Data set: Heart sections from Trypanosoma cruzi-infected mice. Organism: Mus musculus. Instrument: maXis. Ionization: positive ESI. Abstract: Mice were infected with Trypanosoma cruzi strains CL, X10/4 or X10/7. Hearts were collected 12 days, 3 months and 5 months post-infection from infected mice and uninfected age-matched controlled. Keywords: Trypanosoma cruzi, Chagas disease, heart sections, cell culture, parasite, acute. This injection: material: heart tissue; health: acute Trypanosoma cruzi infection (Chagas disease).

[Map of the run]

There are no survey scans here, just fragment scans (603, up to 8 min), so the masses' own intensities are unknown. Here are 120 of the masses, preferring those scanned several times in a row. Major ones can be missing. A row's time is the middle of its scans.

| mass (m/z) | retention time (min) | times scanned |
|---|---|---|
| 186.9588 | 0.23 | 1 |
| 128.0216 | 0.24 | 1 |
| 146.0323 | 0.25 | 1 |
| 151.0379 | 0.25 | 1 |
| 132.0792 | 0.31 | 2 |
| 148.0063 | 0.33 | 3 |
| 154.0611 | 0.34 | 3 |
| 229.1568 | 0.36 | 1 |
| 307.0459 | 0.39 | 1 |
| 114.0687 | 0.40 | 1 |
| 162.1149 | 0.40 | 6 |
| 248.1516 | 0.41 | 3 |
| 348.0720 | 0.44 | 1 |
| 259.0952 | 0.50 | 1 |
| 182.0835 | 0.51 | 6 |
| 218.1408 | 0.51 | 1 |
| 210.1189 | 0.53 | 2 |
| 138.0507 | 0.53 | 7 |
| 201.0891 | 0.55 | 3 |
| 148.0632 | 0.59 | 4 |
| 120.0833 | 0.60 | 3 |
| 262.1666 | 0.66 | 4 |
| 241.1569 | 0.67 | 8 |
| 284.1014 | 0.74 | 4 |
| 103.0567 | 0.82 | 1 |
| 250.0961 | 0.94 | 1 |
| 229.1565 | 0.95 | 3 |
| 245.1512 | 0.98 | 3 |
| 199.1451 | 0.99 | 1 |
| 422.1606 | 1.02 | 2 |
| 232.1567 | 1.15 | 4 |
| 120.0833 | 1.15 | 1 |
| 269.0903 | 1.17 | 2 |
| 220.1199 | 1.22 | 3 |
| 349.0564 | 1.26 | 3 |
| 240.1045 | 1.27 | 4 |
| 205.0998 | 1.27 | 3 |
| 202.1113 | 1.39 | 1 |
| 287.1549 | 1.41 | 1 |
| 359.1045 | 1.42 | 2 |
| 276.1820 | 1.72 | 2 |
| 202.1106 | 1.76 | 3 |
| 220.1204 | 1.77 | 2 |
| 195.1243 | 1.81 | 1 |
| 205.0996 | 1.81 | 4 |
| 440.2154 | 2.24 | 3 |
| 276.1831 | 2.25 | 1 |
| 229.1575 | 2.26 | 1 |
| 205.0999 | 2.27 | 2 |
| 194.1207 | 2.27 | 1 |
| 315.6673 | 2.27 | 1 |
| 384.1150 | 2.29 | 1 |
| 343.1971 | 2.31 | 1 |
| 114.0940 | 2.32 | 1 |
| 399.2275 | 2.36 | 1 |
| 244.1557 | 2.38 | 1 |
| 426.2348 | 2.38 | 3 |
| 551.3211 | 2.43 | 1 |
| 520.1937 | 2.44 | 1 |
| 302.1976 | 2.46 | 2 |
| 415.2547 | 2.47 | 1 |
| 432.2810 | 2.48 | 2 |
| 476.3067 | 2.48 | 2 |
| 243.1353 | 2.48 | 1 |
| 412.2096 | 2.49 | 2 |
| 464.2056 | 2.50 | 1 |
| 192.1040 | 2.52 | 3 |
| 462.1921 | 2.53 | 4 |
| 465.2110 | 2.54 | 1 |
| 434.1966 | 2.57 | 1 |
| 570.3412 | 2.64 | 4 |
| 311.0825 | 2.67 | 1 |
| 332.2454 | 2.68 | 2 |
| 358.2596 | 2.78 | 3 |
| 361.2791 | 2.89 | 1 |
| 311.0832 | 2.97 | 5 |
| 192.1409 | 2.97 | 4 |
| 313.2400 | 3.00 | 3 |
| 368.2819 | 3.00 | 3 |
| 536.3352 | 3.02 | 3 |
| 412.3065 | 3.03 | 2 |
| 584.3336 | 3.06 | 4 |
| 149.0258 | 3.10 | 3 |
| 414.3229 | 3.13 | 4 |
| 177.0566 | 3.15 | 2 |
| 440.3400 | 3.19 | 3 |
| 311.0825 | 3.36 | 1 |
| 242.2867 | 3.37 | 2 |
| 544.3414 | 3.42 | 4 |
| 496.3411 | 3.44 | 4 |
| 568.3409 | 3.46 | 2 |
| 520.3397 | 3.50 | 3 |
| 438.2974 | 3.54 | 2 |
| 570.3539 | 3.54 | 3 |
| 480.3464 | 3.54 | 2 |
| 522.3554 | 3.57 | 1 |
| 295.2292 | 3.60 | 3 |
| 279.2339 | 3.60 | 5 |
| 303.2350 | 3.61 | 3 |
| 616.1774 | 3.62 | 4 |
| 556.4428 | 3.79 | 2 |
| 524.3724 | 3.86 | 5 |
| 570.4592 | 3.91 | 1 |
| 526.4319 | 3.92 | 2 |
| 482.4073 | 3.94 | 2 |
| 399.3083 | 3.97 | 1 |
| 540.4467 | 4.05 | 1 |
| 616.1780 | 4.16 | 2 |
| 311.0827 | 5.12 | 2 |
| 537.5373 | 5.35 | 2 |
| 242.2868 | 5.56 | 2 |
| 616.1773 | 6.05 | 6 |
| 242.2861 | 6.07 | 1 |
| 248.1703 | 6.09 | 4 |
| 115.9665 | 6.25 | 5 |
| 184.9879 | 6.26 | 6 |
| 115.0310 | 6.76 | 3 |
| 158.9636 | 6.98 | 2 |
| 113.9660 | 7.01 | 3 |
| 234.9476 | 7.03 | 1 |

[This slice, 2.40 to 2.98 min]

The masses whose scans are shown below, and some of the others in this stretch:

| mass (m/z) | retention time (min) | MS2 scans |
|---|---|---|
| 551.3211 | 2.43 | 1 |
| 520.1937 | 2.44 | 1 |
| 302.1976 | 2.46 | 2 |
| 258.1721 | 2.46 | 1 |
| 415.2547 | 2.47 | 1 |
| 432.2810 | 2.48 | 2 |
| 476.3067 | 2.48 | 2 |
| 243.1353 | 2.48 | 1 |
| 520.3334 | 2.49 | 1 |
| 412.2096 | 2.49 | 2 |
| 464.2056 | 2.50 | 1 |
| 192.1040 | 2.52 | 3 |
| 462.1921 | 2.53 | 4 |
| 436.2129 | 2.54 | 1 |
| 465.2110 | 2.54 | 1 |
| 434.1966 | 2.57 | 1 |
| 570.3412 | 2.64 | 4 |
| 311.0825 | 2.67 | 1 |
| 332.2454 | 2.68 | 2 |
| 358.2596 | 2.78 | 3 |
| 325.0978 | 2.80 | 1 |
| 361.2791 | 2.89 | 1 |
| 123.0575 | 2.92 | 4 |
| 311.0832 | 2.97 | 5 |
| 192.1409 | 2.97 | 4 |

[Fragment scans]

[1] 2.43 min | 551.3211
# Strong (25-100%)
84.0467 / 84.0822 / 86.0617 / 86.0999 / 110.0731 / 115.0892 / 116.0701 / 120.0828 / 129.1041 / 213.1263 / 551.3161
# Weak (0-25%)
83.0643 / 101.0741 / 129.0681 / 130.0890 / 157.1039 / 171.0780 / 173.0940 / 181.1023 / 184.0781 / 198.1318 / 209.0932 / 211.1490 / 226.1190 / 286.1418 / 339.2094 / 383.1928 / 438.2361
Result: Fragments with one fitting formula: 116.0701 C5H10NO2+, 86.0617 C4H8NO+, 84.0822 C5H10N+. Possible markers: 84.0822 (lysine or pipecolate immonium). No formula scored well. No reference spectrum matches.

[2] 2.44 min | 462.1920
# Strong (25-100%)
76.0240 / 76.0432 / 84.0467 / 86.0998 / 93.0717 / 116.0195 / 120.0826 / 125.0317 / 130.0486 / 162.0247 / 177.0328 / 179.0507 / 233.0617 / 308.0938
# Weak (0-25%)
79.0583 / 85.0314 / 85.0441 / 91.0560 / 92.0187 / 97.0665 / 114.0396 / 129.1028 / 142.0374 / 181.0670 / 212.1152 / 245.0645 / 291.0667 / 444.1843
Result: Ion formula probably C19H32N3O8S+. (p = 0.76).
Assigned peaks:
  m/z 97.0665 C6H9O+
  m/z 129.1028 C6H13N2O+
  m/z 130.0486 C5H8NO3+
  m/z 179.0507 C13H7O+
  m/z 291.0667 C10H15N2O6S+
  m/z 308.0938 C10H18N3O6S+
  m/z 444.1843 C19H30N3O7S+ (loss of H2O)

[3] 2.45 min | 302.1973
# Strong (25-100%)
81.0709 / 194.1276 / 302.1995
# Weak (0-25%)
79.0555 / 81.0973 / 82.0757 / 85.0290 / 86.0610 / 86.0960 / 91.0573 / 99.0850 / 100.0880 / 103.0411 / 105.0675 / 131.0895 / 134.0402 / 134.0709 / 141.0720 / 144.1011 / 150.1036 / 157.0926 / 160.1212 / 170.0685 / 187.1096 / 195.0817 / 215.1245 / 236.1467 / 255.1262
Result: Likely formula C15H27NO5 ([M+H]+, ion C15H28NO5+). This scan alone may not settle the call. (p = 0.75).
Assigned peaks:
  m/z 79.0555 C6H7+
  m/z 81.0709 C6H9+
  m/z 85.0290 C4H5O2+
  m/z 86.0610 C4H8NO+
  m/z 86.0960 C5H12N+
  m/z 144.1011 C7H14NO2+
  m/z 302.1995 C15H28NO5+ precursor

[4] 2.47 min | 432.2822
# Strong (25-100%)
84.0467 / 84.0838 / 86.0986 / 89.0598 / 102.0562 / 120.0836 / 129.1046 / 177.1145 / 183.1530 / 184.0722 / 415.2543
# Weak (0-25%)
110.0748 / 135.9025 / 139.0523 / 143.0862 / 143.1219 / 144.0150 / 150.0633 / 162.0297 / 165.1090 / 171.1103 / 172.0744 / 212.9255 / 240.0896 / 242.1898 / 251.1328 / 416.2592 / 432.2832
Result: Precursor loses NH3 to 415.2543. Fragments with one fitting formula: 143.0862 C11H11+, 102.0562 C4H8NO2+, 89.0598 C4H9O2+. Possible markers: 89.0598 (polyethylene glycol unit). No formula scored well. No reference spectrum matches.

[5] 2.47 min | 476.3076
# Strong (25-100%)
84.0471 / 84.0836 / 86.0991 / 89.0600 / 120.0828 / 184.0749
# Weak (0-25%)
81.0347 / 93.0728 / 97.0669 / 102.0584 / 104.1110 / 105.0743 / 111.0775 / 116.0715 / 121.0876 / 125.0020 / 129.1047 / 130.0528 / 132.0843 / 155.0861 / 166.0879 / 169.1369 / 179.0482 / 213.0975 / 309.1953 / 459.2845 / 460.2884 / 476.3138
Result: Precursor loses NH3 to 459.2845. Fragments with one fitting formula: 155.0861 C12H11+, 116.0715 C5H10NO2+, 89.0600 C4H9O2+. Possible markers: 89.0600 (polyethylene glycol unit). No formula scored well. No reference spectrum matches.

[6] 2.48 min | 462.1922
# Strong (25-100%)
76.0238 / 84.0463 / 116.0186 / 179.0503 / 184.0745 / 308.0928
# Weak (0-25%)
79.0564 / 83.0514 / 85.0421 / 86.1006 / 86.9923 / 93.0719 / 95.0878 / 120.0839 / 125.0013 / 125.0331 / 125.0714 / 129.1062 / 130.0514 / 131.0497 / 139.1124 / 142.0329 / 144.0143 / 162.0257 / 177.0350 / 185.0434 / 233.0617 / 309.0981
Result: Ion formula probably C19H32N3O8S+. Some main peaks are unassigned, so the spectrum may be mixed.

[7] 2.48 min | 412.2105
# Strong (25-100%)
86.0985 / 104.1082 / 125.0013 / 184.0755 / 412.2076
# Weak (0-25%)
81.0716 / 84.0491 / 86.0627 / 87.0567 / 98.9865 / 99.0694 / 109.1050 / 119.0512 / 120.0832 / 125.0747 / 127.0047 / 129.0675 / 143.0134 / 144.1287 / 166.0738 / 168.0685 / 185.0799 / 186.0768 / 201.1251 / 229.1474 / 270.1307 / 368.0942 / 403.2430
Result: A weak lead: LPC 9:1;O, C17H34NO8P, [M+H]+. (p = 0.86).
Assigned peaks:
  m/z 81.0716 C6H9+
  m/z 104.1082 C5H14NO+
  m/z 125.0013 C2H6O4P+
  m/z 184.0755 C12H10NO+
  m/z 412.2076 C17H35NO8P+ precursor

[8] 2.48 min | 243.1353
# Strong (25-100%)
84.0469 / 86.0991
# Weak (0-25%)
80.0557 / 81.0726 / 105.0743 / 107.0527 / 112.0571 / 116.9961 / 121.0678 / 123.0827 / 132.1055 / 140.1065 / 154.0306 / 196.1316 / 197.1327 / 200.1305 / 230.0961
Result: Composition C11H19N2O4+; not identified further. This scan alone may not settle the call. Some main peaks are unassigned, so the spectrum may be mixed.

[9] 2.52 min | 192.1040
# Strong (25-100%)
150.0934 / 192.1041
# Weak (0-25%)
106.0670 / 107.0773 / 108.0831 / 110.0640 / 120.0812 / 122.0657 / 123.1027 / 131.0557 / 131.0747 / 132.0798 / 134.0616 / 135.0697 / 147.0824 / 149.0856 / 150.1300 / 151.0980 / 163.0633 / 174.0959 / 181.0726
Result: Composition C11H14NO2+; not identified further. This scan alone may not settle the call.

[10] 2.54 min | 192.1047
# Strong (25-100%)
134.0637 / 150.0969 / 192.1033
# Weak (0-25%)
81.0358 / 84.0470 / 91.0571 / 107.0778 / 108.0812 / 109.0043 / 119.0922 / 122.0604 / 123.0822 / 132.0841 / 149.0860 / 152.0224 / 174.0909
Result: Precursor loses C2H4O2 to 132.0841. Fragments with one fitting formula: 123.0822 C8H11O+. No formula scored well. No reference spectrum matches.

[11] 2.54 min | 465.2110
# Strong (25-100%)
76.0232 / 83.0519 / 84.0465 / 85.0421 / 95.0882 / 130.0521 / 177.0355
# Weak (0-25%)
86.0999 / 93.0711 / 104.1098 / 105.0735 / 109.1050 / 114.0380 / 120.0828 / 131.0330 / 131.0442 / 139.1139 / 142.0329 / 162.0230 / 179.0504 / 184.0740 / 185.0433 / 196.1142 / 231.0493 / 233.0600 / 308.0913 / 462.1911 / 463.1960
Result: Ion formula probably C19H34N3O8S+. What was isolated is the M+1 isotope of that ion. (p = 0.64)

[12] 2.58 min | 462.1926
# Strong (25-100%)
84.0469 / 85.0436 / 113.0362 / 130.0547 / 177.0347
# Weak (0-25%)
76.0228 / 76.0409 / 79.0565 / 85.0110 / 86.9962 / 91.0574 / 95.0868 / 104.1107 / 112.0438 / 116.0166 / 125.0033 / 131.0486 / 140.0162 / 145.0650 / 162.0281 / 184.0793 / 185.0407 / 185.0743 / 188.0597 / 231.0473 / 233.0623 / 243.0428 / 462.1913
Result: Likely formula C19H31N3O8S ([M+H]+, ion C19H32N3O8S+). (p = 0.76). Class: Carboxylic acids and derivatives.
Assigned peaks:
  m/z 76.0228 C2H6NS+
  m/z 76.0409 C2H6NO2+
  m/z 85.0110 C4H5S+
  m/z 91.0574 C4H11S+
  m/z 95.0868 C7H11+
  m/z 113.0362 C4H5N2O2+
  m/z 116.0166 C4H6NOS+
  m/z 131.0486 C9H7O+
  m/z 140.0162 C6H6NOS+
  m/z 145.0650 C10H9O+
  m/z 184.0793 C9H14NOS+
  m/z 185.0743 C8H13N2OS+
  m/z 231.0473 C13H11O2S+
  m/z 462.1913 C19H32N3O8S+ precursor

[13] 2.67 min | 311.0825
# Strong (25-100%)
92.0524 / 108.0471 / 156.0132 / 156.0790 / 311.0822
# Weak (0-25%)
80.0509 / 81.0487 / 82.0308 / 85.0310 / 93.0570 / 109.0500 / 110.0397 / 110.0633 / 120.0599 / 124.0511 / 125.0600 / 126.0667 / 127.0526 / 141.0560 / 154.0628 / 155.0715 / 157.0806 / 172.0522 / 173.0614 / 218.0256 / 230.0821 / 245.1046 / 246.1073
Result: Level 2: Sulfadimethoxine | C12H14N4O4S | [M+H]+ | COc1cc(NS(=O)(=O)c2ccc(N)cc2)nc(OC)n1.
Assigned peaks:
  m/z 80.0509 C5H6N+
  m/z 92.0524 C3H10NS+
  m/z 108.0471 C3H10NOS+
  m/z 124.0511 C5H6N3O+
  m/z 125.0600 C7H9O2+
  m/z 126.0667 C5H8N3O+
  m/z 141.0560 C7H9O3+
  m/z 155.0715 C8H11O3+
  m/z 156.0132 C6H6NO2S+ (piece *S(=O)(=O)c1ccc(N)cc1)
  m/z 245.1046 C12H13N4O2+ (loss of H2O2S)
  m/z 311.0822 C12H15N4O4S+ precursor

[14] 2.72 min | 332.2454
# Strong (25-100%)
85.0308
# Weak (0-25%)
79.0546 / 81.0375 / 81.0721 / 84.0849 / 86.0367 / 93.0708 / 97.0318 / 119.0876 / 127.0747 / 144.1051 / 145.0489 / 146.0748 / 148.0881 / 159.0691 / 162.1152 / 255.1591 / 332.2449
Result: Ion formula probably C17H34NO5+. This scan alone may not settle the call. Some main peaks are unassigned, so the spectrum may be mixed.

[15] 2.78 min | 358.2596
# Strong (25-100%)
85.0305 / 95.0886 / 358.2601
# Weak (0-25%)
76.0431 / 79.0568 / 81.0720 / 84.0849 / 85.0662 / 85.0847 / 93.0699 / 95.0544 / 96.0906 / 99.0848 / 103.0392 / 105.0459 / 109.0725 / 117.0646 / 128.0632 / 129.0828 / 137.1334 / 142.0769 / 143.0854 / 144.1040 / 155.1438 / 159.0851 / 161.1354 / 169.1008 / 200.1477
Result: Composition C19H36NO5+; not identified further. This scan alone may not settle the call. Some main peaks are unassigned, so the spectrum may be mixed.

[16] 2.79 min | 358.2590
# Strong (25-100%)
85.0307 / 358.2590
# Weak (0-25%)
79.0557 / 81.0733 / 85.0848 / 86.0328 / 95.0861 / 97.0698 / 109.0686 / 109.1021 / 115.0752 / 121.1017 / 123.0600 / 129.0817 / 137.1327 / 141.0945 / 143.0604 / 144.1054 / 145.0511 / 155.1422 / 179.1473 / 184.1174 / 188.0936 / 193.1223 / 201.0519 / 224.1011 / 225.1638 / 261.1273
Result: Composition C19H36NO5+; not identified further. This scan alone may not settle the call. Some main peaks are unassigned, so the spectrum may be mixed.

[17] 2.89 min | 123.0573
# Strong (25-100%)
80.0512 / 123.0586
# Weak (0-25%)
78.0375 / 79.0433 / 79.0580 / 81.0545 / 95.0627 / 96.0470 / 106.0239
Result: Precursor loses HCN to 96.0470, CO to 95.0627, HNCO to 80.0512. Fragments with one fitting formula: 80.0512 C5H6N+. No formula scored well. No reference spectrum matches.

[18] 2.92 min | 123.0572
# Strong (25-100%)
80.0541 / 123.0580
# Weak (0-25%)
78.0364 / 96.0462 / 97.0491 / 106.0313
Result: Precursor loses NH3 to 106.0313, HCN to 96.0462, CH3NO to 78.0364. No formula scored well. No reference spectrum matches.

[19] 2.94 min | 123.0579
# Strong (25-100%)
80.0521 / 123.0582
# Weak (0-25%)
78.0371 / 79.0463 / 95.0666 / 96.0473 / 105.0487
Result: Precursor loses HCN to 96.0473, HNCO to 80.0521, CH3NO to 78.0371. No formula scored well. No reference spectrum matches.

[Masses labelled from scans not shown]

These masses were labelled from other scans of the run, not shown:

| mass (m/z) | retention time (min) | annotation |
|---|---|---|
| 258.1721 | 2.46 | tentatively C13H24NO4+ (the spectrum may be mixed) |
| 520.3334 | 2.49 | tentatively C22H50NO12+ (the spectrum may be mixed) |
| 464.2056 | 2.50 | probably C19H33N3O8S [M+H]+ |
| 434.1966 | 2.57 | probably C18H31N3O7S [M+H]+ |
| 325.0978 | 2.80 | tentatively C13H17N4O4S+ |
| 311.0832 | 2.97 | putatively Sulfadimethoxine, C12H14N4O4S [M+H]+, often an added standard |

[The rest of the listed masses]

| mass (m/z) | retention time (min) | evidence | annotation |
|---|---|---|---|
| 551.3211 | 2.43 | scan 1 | no label |
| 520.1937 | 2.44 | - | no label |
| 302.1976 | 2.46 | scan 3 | probably C15H27NO5 [M+H]+ |
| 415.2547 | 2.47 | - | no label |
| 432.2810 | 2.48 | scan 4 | no label |
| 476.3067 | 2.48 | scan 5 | no label |
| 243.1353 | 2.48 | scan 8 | probably C11H19N2O4+ (the spectrum may be mixed) |
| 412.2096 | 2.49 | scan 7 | tentatively LPC 9:1;O, C17H34NO8P [M+H]+ |
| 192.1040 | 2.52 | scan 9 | probably C11H14NO2+ |
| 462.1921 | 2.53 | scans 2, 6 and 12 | probably C19H31N3O8S [M+H]+ |
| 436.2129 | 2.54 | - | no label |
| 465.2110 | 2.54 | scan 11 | perhaps an isotope peak of C19H34N3O8S+ |
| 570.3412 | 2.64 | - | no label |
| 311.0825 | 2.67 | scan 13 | putatively Sulfadimethoxine, C12H14N4O4S [M+H]+, often an added standard |
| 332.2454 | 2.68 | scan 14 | tentatively C17H34NO5+ (the spectrum may be mixed) |
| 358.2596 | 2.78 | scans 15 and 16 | probably C19H36NO5+ (the spectrum may be mixed) |
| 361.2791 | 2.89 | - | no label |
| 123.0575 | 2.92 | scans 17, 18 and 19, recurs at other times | no label (perhaps background, or a peak's tail) |
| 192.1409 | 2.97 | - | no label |